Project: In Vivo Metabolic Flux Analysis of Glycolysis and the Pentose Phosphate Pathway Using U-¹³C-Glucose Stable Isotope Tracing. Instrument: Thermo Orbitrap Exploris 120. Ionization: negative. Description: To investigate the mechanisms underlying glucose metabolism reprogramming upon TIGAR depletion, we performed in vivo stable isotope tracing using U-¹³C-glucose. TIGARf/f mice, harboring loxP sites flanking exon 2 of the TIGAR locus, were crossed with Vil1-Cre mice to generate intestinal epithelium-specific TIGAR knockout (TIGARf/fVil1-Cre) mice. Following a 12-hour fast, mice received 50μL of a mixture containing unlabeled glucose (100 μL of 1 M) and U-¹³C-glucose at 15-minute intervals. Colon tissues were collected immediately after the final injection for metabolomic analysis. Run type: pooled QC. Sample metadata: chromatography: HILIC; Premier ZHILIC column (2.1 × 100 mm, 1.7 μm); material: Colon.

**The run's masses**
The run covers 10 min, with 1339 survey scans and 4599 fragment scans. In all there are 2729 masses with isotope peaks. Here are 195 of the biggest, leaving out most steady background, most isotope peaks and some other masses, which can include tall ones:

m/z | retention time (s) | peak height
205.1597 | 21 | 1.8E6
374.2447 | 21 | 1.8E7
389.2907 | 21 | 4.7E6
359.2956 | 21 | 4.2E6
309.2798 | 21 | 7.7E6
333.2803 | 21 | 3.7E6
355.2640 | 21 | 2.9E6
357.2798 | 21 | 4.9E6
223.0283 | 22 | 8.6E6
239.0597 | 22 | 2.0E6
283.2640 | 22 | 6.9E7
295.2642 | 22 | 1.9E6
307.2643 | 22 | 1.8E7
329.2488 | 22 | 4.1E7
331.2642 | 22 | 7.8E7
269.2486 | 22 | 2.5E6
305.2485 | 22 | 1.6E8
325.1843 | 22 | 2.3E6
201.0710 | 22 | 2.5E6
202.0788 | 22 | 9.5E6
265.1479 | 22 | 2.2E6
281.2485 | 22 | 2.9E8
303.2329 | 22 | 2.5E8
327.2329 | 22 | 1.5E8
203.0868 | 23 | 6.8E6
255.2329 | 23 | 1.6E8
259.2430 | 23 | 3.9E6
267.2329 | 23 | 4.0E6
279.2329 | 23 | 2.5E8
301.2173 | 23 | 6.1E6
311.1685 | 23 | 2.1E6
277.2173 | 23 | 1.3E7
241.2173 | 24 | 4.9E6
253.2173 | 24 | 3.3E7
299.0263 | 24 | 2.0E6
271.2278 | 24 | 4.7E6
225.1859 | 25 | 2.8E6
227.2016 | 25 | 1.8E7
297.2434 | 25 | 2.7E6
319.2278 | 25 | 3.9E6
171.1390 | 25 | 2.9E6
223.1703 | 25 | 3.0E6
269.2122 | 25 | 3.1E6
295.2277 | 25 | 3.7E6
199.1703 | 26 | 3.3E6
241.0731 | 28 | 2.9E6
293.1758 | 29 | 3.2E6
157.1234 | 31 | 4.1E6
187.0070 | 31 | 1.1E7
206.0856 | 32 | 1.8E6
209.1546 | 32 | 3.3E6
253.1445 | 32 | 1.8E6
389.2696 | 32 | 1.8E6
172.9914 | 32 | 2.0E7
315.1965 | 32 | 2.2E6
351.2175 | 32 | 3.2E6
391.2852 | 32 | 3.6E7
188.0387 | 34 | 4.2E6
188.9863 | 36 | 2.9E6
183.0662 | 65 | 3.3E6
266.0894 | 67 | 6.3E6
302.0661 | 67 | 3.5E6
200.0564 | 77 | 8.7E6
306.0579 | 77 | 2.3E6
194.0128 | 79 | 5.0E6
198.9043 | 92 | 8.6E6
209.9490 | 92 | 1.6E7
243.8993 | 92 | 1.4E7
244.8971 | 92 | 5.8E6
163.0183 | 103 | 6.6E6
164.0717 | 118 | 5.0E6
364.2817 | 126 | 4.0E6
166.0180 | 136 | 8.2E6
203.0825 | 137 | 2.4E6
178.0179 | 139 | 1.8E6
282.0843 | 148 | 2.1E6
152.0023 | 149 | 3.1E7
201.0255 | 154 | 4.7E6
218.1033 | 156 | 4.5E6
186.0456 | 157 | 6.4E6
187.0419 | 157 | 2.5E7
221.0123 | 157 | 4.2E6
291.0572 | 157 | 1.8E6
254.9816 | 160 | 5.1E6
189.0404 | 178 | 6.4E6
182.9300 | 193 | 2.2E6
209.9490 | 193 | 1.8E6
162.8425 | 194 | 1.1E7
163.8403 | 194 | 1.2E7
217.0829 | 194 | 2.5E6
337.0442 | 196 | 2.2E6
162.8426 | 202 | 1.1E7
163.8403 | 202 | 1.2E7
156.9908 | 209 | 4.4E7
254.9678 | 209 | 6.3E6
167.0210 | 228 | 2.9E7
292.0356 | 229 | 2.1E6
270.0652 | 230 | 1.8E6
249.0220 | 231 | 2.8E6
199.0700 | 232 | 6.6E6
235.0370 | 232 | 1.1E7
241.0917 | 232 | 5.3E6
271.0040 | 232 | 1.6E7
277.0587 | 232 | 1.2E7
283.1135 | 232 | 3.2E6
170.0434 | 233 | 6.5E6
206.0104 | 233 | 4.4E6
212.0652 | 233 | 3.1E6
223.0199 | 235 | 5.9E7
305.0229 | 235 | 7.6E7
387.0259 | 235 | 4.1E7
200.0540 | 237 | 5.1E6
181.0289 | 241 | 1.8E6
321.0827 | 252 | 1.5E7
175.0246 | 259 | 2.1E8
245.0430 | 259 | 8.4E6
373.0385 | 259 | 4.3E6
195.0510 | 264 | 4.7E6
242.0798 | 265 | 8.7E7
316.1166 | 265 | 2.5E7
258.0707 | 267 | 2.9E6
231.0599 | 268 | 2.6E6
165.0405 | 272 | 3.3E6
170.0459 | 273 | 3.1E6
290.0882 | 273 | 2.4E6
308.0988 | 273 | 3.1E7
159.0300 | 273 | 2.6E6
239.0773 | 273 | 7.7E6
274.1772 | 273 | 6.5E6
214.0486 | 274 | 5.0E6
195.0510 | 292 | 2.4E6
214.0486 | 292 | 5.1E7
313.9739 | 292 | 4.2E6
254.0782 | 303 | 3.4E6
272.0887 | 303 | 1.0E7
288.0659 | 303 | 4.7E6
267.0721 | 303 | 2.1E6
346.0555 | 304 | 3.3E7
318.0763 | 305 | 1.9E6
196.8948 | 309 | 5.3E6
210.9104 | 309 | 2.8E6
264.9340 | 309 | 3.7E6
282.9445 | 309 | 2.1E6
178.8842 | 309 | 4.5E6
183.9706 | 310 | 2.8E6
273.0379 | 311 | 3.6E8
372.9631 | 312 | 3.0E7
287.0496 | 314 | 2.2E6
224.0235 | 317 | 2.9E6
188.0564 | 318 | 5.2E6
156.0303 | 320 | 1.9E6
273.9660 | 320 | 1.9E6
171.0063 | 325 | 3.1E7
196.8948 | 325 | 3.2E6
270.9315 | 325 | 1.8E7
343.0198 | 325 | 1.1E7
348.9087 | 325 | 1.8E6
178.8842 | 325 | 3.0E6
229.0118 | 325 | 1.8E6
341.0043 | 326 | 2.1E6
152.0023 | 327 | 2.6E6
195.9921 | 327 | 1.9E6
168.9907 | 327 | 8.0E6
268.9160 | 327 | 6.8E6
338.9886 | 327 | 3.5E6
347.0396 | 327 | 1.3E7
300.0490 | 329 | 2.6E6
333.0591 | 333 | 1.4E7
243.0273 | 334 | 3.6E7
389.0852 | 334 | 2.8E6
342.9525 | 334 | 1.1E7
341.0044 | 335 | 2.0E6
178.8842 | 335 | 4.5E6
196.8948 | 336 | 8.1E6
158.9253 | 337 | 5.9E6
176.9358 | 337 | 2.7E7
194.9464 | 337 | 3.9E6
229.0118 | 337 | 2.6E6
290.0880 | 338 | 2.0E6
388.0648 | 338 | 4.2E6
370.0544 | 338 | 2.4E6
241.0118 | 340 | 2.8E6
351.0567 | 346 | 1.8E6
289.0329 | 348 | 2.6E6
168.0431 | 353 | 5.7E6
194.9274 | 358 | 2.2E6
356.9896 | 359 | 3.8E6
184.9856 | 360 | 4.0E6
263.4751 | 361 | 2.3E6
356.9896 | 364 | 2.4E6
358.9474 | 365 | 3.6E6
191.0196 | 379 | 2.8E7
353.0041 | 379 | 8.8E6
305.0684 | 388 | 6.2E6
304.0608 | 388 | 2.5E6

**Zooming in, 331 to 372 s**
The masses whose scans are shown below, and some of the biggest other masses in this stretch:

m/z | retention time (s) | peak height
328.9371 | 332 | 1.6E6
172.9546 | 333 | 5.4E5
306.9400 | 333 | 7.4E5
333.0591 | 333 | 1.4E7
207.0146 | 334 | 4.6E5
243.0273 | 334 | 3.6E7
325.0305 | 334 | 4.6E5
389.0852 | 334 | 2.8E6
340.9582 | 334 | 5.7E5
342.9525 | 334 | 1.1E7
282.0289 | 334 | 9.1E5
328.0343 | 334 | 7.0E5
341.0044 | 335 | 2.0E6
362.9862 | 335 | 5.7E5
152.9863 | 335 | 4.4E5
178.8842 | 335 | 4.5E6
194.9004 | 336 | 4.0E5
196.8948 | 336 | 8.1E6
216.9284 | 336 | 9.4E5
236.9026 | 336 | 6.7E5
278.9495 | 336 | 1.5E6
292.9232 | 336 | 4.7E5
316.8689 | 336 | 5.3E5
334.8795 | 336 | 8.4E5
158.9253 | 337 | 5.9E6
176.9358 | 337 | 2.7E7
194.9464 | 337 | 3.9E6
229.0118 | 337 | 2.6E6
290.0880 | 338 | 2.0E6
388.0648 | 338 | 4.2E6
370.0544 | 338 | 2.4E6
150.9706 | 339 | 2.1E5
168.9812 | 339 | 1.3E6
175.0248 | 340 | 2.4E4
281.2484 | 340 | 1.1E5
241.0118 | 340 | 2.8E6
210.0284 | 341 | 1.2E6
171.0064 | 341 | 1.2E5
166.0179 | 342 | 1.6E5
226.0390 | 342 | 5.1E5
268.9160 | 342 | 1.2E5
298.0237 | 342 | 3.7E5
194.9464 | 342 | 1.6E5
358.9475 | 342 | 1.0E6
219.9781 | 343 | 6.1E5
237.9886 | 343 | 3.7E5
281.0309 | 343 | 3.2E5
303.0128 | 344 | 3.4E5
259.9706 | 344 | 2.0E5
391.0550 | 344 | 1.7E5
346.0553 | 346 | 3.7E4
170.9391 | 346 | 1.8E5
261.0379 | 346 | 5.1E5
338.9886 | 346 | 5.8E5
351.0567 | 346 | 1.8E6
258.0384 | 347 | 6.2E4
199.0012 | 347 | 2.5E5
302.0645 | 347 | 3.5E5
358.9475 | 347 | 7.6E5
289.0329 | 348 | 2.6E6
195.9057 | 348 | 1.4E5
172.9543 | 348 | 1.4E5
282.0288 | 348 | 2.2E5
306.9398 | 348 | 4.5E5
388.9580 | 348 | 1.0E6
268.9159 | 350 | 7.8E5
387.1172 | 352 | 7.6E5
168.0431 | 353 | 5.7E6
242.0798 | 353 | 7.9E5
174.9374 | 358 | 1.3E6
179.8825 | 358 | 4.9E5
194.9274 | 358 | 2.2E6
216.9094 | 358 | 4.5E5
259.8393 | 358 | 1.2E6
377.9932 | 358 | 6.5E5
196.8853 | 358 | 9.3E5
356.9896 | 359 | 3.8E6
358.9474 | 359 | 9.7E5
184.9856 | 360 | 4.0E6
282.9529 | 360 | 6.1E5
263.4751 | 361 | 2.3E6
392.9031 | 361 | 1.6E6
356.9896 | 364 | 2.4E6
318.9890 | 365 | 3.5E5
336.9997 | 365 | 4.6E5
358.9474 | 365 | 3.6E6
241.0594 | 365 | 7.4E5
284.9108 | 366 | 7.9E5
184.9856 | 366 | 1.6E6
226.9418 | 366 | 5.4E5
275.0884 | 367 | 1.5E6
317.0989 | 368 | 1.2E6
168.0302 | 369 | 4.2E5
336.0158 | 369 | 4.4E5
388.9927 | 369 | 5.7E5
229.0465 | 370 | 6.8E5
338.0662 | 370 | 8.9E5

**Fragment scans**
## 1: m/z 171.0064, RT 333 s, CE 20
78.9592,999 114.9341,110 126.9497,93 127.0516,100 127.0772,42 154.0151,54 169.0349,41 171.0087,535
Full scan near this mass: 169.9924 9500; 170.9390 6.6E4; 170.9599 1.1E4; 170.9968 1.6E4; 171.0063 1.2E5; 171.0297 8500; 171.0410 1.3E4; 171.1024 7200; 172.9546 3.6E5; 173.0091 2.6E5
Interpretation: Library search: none. Formula candidates: C3H8O6P-, score 0.55. The spectrum may be mixed.

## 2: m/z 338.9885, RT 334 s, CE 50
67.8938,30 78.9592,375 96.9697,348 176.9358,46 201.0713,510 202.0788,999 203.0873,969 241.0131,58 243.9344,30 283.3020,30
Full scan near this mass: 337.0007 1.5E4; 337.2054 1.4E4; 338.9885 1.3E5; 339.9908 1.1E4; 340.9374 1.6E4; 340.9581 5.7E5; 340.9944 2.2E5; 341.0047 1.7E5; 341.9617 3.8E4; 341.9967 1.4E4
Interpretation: Tentative composition C6H13O12P2-. Much of the strong signal is not assigned to this ion.

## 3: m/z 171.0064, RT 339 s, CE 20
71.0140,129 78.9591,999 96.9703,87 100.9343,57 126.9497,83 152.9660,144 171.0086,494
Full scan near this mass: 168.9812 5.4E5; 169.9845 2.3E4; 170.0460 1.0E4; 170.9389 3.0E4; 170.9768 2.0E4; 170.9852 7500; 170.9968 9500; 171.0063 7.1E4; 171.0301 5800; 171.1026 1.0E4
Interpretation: Ion formula C3H8O6P-; adduct and structure open. Estimated probability 1.00.
Fragment ions:
71.0140: C3H3O2-
78.9591: O3P- loss of C3H8O3
96.9703: H2O4P- loss of C3H6O2

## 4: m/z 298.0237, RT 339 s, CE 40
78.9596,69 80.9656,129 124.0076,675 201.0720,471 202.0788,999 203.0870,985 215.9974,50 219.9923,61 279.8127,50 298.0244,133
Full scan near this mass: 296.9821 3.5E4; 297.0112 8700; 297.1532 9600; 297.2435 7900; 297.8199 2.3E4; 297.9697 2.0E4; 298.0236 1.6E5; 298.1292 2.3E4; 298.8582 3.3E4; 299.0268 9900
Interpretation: Probably not a sample metabolite as such: calcium adduct ion, CaC10H12NO7-. Estimated probability 0.59.

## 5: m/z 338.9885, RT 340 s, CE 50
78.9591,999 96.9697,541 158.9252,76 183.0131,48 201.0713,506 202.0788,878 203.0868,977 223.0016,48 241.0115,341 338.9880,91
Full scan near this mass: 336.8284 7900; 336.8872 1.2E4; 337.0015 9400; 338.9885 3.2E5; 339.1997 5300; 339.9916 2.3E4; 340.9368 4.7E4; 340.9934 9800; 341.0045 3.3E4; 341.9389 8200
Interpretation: Tentative composition C6H13O12P2-. Much of the strong signal is not assigned to this ion.

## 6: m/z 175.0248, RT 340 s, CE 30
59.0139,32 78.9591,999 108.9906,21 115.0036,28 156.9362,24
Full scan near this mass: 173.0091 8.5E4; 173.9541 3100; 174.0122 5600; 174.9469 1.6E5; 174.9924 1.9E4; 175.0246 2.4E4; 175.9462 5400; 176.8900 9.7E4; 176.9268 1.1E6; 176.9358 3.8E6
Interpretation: Ion formula C6H7O6-; adduct and structure open. Much of the strong signal is not assigned to this ion. The spectrum may be mixed.

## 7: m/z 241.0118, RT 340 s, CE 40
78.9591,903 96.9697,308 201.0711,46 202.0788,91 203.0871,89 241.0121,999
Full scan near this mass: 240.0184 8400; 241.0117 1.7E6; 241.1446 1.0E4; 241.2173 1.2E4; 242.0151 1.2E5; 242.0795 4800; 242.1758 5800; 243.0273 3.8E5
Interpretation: Ion formula C6H10O8P-; adduct and structure open. Estimated probability 1.00.
Fragment ions:
78.9591: O3P-
96.9697: H2O4P-
241.0121: C6H10O8P- precursor

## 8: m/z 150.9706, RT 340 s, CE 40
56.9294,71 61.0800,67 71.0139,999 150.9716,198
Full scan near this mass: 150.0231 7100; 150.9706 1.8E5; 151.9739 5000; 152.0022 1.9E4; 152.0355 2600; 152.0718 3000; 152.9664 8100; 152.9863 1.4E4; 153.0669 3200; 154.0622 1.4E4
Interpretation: Ion formula C3H3O5S-; adduct and structure open. Estimated probability 0.97.
Fragment ions:
71.0139: C3H3O2- loss of SO3
150.9716: C3H3O5S- precursor

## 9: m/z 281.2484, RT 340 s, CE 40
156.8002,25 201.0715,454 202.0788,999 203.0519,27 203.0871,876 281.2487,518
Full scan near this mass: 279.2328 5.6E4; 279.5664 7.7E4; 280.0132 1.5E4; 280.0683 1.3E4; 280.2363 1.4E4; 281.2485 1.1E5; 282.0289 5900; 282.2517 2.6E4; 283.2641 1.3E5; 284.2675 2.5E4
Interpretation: Ion formula C18H33O2-; adduct and structure open. Much of the strong signal is not assigned to this ion.

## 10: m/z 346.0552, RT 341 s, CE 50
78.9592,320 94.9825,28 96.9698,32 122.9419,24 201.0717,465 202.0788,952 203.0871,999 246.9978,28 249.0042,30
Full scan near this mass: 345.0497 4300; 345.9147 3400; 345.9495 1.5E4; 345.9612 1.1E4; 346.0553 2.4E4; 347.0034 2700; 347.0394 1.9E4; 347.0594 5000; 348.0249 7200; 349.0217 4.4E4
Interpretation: Tentative composition C10H13N5O7P-. Much of the strong signal is not assigned to this ion. The spectrum may be mixed.

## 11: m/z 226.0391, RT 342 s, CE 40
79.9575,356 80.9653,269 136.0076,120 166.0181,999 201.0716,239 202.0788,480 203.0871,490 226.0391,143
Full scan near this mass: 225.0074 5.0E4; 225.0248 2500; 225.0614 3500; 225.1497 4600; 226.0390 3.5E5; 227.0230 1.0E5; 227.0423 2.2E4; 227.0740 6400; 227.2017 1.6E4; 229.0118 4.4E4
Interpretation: Tentatively 2-(2-oxoethylamino)ethanesulfonic acid, O=CCNCCS(=O)(=O)O (C4H9NO4S, [M+CH3COO]-). Estimated probability 0.53. Class: Organic sulfonic acids and derivatives. This ion alone may not settle the call.
Fragment ions:
80.9653: HO3S-
136.0076: C3H6NO3S- loss of C3H6O3
166.0181: C4H8NO4S- loss of C2H4O2
226.0391: C6H12NO6S- precursor

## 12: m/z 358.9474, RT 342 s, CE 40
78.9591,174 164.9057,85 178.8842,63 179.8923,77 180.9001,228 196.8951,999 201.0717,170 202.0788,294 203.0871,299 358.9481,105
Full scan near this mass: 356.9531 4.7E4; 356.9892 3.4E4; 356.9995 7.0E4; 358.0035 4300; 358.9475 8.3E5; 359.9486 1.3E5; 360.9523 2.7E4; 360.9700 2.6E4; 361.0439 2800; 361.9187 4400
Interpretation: Reads as inorganic or metal-containing ion. Estimated probability 0.80.

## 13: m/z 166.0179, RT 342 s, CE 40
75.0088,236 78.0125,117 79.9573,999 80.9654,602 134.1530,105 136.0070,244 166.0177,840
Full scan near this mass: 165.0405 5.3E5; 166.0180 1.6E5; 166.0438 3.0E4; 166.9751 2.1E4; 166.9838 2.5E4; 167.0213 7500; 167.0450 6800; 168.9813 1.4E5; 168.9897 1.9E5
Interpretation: Ion formula C4H8NO4S-; adduct and structure open. Estimated probability 1.00. Class: Organic sulfonic acids and derivatives.
Fragment ions:
75.0088: C2H3O3- loss of C2H5NOS
80.9654: HO3S- loss of C4H7NO
136.0070: C3H6NO3S- loss of CH2O
166.0177: C4H8NO4S- precursor

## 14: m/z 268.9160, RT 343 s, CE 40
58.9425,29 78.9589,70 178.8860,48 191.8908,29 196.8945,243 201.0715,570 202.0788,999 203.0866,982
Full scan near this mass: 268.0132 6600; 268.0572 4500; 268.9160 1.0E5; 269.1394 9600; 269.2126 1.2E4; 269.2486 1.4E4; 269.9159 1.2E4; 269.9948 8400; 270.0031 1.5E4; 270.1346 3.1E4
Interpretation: Reads as inorganic or metal-containing ion. Estimated probability 0.80.

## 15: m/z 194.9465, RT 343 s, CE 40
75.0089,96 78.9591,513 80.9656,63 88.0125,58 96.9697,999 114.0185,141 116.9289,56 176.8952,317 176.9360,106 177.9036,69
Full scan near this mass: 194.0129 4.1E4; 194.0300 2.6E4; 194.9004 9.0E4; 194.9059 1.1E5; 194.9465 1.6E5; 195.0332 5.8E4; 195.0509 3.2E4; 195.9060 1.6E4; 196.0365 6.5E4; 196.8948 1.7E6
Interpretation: Reads as inorganic or metal-containing ion. Estimated probability 0.80. The spectrum may be mixed.

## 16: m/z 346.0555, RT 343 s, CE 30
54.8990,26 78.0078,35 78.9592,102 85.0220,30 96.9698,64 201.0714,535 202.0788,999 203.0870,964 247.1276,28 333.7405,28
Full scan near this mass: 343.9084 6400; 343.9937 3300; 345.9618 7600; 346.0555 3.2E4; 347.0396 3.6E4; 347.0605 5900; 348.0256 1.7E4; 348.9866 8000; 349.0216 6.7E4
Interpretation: Tentative composition C10H13N5O7P-. Much of the strong signal is not assigned to this ion.

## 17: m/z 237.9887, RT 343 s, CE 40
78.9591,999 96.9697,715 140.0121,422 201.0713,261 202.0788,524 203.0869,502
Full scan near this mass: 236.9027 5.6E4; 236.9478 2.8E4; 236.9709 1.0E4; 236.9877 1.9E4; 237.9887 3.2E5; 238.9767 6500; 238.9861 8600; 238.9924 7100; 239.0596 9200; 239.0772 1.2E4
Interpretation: Reads as inorganic or metal-containing ion. Estimated probability 0.80.

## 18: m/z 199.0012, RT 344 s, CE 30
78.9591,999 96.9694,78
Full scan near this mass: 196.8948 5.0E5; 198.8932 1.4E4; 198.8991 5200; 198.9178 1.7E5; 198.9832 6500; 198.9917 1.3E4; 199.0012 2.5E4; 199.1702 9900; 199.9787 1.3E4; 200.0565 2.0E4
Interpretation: C4H8O7P-; most likely C4H9O7P as [M-H]-. No structure assigned. Estimated probability 0.94.
Chance of each structure for C4H9O7P [M-H]-:
Erythrose 4-phosphate, O=CC(O)C(O)COP(=O)(O)O (0.21)
something else (0.79)
Fragment ions:
78.9591: O3P-
96.9694: H2O4P-

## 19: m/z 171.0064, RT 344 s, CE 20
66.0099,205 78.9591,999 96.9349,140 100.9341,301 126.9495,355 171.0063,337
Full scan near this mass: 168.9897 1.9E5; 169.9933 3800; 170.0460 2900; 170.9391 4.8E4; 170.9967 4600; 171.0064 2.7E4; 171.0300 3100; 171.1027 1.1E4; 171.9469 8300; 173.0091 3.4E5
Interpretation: Ion formula C3H8O6P-; adduct and structure open. Possibly formed in the source. The spectrum may be mixed.

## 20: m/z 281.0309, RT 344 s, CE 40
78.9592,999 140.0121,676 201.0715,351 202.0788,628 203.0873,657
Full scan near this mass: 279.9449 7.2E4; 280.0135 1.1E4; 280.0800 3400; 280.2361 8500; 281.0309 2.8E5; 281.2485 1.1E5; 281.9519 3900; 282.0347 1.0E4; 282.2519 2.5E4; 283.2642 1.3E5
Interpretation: Tentative composition C4H15N2O8P2-. This ion alone may not settle the call. Estimated probability 0.66.
Fragment ions:
78.9592: O3P-
140.0121: C2H7NO4P-

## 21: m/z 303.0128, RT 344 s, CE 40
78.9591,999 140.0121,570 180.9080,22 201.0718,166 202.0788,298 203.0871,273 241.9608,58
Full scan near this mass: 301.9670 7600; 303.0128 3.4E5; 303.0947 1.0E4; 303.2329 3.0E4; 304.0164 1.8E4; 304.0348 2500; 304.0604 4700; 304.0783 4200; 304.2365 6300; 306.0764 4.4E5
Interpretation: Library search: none. Formula candidates: C7H12O11P-, score 0.18.

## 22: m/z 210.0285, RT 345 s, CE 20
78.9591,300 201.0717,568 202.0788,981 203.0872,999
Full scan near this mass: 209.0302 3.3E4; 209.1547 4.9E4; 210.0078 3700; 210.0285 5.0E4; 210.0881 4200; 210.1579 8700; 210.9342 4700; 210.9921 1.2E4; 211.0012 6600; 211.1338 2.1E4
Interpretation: Ion formula C4H9N3O5P-; adduct and structure open. Much of the strong signal is not assigned to this ion.

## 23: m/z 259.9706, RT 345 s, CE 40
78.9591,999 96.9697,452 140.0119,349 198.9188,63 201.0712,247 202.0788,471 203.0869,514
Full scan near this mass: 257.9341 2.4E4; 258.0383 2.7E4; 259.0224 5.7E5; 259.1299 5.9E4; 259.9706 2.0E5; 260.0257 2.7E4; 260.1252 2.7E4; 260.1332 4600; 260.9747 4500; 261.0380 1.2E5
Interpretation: Reads as inorganic or metal-containing ion. Estimated probability 0.80.

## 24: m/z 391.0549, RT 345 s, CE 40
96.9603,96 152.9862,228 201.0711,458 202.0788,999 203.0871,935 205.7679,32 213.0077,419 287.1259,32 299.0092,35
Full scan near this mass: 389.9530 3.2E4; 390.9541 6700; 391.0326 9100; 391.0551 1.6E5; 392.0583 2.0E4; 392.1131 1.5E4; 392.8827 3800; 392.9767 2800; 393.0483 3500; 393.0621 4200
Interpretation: Formula only (level 4): C13H17N2O10P, [M-H]-.
Fragment ions:
213.0077: C7H6N2O4P-

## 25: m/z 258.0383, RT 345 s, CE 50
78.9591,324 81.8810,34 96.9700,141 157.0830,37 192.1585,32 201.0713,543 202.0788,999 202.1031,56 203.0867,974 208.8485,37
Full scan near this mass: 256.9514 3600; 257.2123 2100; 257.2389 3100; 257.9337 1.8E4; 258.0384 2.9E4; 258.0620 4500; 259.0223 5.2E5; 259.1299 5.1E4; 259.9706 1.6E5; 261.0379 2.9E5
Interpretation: C6H13NO8P-; most likely C6H14NO8P as [M-H]-. No structure assigned. Much of the strong signal is not assigned to this ion.

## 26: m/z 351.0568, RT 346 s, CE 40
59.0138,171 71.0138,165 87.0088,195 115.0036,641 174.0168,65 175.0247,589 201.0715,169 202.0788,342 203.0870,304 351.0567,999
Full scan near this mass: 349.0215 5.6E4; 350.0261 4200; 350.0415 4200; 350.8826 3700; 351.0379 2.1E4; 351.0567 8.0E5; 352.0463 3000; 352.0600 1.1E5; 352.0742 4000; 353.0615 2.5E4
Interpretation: Ion formula C12H15O12-; adduct and structure open. Estimated probability 0.96.
Fragment ions:
59.0138: C2H3O2-
71.0138: C3H3O2-
87.0088: C3H3O3-
115.0036: C4H3O4-
174.0168: C6H6O6-•
175.0247: C6H7O6-
351.0567: C12H15O12- precursor

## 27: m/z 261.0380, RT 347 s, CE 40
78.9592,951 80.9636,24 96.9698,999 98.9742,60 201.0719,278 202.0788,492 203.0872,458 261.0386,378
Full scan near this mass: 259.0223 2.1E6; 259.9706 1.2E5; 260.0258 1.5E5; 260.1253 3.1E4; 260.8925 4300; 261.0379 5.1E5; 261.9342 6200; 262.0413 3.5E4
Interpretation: [M-H]- of C6H15O9P, probably Sorbitol-6-phosphate, O=P(O)(O)OCC(O)C(O)C(O)C(O)CO. Estimated probability 0.72.
Chance of each structure for C6H15O9P [M-H]-:
Sorbitol-6-phosphate, O=P(O)(O)OCC(O)C(O)C(O)C(O)CO (0.72)
O=P(O)(O)OC(CO)C(O)C(O)C(O)CO (0.04)
something else (0.24)
Fragment ions:
78.9592: O3P- metaphosphate
96.9698: H2O4P- dihydrogen phosphate
261.0386: C6H14O9P- precursor

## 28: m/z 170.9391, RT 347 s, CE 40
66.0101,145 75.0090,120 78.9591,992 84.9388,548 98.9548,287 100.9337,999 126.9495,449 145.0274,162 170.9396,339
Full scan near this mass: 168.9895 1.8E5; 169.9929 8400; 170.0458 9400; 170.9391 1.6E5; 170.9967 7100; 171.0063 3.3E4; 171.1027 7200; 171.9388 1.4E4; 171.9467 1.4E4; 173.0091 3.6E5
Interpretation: Reads as inorganic or metal-containing ion. Estimated probability 0.65.

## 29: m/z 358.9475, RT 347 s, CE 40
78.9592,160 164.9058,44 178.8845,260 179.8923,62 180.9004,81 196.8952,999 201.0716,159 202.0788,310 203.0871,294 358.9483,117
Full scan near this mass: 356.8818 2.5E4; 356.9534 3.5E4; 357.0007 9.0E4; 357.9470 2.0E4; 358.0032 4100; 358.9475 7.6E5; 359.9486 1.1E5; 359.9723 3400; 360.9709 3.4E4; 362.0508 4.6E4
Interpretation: Reads as inorganic or metal-containing ion. Estimated probability 0.80.

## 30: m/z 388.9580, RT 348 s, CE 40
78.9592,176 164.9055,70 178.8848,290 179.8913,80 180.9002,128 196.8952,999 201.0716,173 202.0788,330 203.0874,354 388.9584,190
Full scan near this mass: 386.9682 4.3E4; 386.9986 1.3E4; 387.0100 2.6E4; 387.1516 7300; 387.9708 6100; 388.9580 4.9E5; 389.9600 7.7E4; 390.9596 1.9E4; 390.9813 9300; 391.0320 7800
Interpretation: Reads as inorganic or metal-containing ion. Estimated probability 0.80.

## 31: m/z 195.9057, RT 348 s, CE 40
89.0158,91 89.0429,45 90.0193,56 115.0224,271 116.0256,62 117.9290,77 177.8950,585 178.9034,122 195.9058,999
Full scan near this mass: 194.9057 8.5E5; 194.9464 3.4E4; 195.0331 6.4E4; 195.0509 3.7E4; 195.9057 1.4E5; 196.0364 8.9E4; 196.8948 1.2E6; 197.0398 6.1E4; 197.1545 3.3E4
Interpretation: Reads as inorganic or metal-containing ion. Estimated probability 0.80.

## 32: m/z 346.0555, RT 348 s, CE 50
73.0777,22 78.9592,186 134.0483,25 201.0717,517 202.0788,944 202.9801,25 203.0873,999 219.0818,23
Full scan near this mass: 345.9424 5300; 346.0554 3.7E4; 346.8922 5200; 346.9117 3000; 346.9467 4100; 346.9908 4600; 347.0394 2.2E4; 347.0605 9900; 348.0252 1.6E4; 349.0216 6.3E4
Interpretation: Tentative composition C10H13N5O7P-. Much of the strong signal is not assigned to this ion.

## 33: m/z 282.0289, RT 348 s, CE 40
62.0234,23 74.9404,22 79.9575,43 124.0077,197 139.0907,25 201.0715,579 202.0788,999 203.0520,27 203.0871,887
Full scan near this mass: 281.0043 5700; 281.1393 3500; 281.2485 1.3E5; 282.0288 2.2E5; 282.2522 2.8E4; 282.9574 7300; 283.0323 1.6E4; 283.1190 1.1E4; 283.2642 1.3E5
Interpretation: Ion formula C8H12NO8S-; adduct and structure open. A better scan would help confirm this. Much of the strong signal is not assigned to this ion.

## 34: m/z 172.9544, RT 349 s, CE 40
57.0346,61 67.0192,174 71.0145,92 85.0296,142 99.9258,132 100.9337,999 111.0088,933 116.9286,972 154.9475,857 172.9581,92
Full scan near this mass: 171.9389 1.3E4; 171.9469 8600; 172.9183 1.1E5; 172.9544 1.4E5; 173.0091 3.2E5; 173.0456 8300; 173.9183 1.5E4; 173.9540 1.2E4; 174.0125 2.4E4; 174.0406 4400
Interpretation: Reads as inorganic or metal-containing ion. Estimated probability 0.80. The spectrum may be mixed.

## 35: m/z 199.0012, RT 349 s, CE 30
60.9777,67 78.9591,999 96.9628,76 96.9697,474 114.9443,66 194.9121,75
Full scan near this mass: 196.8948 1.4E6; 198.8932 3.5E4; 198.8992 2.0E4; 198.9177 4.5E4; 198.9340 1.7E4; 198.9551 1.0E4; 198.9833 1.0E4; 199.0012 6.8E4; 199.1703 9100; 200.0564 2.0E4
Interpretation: C4H8O7P-; most likely C4H9O7P as [M-H]-. No structure assigned. Estimated probability 0.95.
Chance of each structure for C4H9O7P [M-H]-:
Erythrose 4-phosphate, O=CC(O)C(O)COP(=O)(O)O (0.21)
something else (0.79)
Fragment ions:
78.9591: O3P-
96.9697: H2O4P-

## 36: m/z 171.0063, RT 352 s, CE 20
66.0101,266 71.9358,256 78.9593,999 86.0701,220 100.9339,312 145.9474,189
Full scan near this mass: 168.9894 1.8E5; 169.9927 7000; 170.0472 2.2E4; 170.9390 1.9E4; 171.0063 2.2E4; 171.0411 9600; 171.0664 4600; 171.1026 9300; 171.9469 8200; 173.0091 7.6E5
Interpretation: Ion formula C3H8O6P-; adduct and structure open. The spectrum may be mixed.

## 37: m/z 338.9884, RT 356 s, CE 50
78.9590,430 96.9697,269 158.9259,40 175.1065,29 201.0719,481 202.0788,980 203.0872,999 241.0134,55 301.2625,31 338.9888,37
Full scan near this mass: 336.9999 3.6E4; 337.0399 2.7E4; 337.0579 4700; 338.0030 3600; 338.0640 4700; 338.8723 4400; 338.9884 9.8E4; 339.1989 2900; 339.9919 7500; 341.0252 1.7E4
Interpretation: Tentative composition C6H13O12P2-. Much of the strong signal is not assigned to this ion.

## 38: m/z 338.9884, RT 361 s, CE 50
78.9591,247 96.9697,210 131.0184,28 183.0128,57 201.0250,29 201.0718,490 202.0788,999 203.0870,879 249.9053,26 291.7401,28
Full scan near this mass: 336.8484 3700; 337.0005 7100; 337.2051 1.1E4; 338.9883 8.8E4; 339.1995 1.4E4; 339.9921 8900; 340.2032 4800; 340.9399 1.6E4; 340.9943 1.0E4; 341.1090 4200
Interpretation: Tentative composition C6H13O12P2-. Much of the strong signal is not assigned to this ion.

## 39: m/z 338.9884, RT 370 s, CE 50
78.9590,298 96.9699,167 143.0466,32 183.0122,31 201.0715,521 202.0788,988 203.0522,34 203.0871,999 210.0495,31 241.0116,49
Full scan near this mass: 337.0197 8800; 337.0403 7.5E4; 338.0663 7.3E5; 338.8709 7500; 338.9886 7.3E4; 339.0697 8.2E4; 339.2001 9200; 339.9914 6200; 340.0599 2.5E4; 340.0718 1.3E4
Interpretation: Tentative composition C6H13O12P2-. Much of the strong signal is not assigned to this ion. The spectrum may be mixed.

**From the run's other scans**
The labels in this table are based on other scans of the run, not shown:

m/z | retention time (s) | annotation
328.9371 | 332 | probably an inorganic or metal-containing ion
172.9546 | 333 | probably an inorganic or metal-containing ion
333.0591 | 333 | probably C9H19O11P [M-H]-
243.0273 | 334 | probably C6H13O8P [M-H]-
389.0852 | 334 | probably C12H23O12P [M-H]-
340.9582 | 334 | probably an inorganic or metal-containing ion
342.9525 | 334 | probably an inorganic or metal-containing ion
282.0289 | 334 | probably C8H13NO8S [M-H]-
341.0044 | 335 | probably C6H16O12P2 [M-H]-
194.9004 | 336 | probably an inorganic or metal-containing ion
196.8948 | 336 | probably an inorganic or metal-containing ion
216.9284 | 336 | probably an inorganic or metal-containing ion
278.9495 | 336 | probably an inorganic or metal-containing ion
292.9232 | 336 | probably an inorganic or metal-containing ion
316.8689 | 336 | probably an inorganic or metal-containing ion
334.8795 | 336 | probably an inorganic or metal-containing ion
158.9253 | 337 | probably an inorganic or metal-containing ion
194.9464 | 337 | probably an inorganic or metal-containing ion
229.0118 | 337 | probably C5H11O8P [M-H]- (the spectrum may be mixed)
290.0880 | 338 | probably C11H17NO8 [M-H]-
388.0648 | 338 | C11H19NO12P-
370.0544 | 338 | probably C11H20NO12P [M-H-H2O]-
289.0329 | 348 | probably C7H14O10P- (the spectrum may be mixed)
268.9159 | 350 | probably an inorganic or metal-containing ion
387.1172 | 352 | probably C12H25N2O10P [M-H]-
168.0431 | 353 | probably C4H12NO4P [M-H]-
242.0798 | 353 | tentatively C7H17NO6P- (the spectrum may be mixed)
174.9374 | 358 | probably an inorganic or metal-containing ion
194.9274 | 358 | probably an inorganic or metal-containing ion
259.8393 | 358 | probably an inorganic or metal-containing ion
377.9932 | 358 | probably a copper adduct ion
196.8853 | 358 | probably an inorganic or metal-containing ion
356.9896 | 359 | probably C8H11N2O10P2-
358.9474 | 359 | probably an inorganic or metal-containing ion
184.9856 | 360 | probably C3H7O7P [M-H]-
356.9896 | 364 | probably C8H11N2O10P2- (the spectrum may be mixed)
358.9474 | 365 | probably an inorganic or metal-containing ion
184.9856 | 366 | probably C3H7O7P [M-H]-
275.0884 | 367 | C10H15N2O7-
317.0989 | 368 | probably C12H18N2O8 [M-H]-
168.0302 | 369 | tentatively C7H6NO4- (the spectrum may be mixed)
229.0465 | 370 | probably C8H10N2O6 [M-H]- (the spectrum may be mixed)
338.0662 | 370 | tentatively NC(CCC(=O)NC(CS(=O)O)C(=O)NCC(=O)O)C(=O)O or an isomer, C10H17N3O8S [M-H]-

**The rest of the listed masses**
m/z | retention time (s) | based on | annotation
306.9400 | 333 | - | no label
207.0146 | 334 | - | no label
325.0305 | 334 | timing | probably [M-H+CH3COONa]- of the molecule that gives 243.0273 (C6H13O8P)
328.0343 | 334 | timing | probably [M+HCOO]- of the molecule that gives 282.0289 (C8H13NO8S)
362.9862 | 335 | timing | probably [M+Na-2H]- of the molecule that gives 341.0044 (C6H16O12P2)
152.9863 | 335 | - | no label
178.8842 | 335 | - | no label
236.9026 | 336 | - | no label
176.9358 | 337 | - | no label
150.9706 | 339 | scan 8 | C3H3O5S-
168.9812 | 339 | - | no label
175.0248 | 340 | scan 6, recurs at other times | probably C6H7O6- (the spectrum may be mixed) (perhaps background, or a peak's tail)
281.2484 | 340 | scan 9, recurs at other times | probably C18H33O2- (the spectrum may be mixed) (perhaps background, or a peak's tail)
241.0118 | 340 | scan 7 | C6H10O8P-
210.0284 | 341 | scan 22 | probably C4H9N3O5P- (the spectrum may be mixed)
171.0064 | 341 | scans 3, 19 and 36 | C3H8O6P-
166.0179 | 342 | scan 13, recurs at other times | C4H8NO4S- (perhaps background, or a peak's tail)
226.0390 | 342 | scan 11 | tentatively 2-(2-oxoethylamino)ethanesulfonic acid, C4H9NO4S [M+CH3COO]-
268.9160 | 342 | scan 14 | probably an inorganic or metal-containing ion
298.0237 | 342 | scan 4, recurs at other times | probably a calcium adduct ion (perhaps background, or a peak's tail)
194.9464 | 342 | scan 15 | probably an inorganic or metal-containing ion
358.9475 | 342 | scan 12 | probably an inorganic or metal-containing ion
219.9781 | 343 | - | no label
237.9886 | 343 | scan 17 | probably an inorganic or metal-containing ion
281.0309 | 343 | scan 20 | tentatively C4H15N2O8P2-
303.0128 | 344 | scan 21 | no label
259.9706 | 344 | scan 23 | probably an inorganic or metal-containing ion
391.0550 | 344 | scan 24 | probably C13H17N2O10P [M-H]-
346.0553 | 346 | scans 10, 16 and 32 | tentatively C10H13N5O7P- (the spectrum may be mixed)
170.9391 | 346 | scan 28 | probably an inorganic or metal-containing ion
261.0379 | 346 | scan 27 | likely Sorbitol-6-phosphate, C6H15O9P [M-H]-
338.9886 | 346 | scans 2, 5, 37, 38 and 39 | tentatively C6H13O12P2- (the spectrum may be mixed)
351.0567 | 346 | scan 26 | C12H15O12-
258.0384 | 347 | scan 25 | probably C6H14NO8P [M-H]- (the spectrum may be mixed)
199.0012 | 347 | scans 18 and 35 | probably C4H9O7P [M-H]-
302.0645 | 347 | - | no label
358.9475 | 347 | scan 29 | probably an inorganic or metal-containing ion
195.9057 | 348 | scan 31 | probably an inorganic or metal-containing ion
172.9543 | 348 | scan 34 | probably an inorganic or metal-containing ion
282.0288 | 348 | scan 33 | probably C8H12NO8S- (the spectrum may be mixed)
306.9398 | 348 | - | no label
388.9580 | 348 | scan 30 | probably an inorganic or metal-containing ion
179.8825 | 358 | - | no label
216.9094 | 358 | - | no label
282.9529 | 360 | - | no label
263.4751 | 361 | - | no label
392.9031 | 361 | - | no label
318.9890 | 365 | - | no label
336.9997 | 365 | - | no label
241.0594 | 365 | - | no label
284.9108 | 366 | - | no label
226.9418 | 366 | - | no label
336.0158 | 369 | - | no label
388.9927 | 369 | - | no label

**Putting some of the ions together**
- At 334 s, 2 masses probably come from one molecule, C6H13O8P: 243.0273 [M-H]- and 325.0305 [M-H+CH3COONa]-.
- At 334 s, 2 masses probably come from one molecule, C8H13NO8S: 282.0289 [M-H]- and 328.0343 [M+HCOO]-.
- At 335 s, 2 masses probably come from one molecule, C6H16O12P2: 341.0044 [M-H]- and 362.9862 [M+Na-2H]-.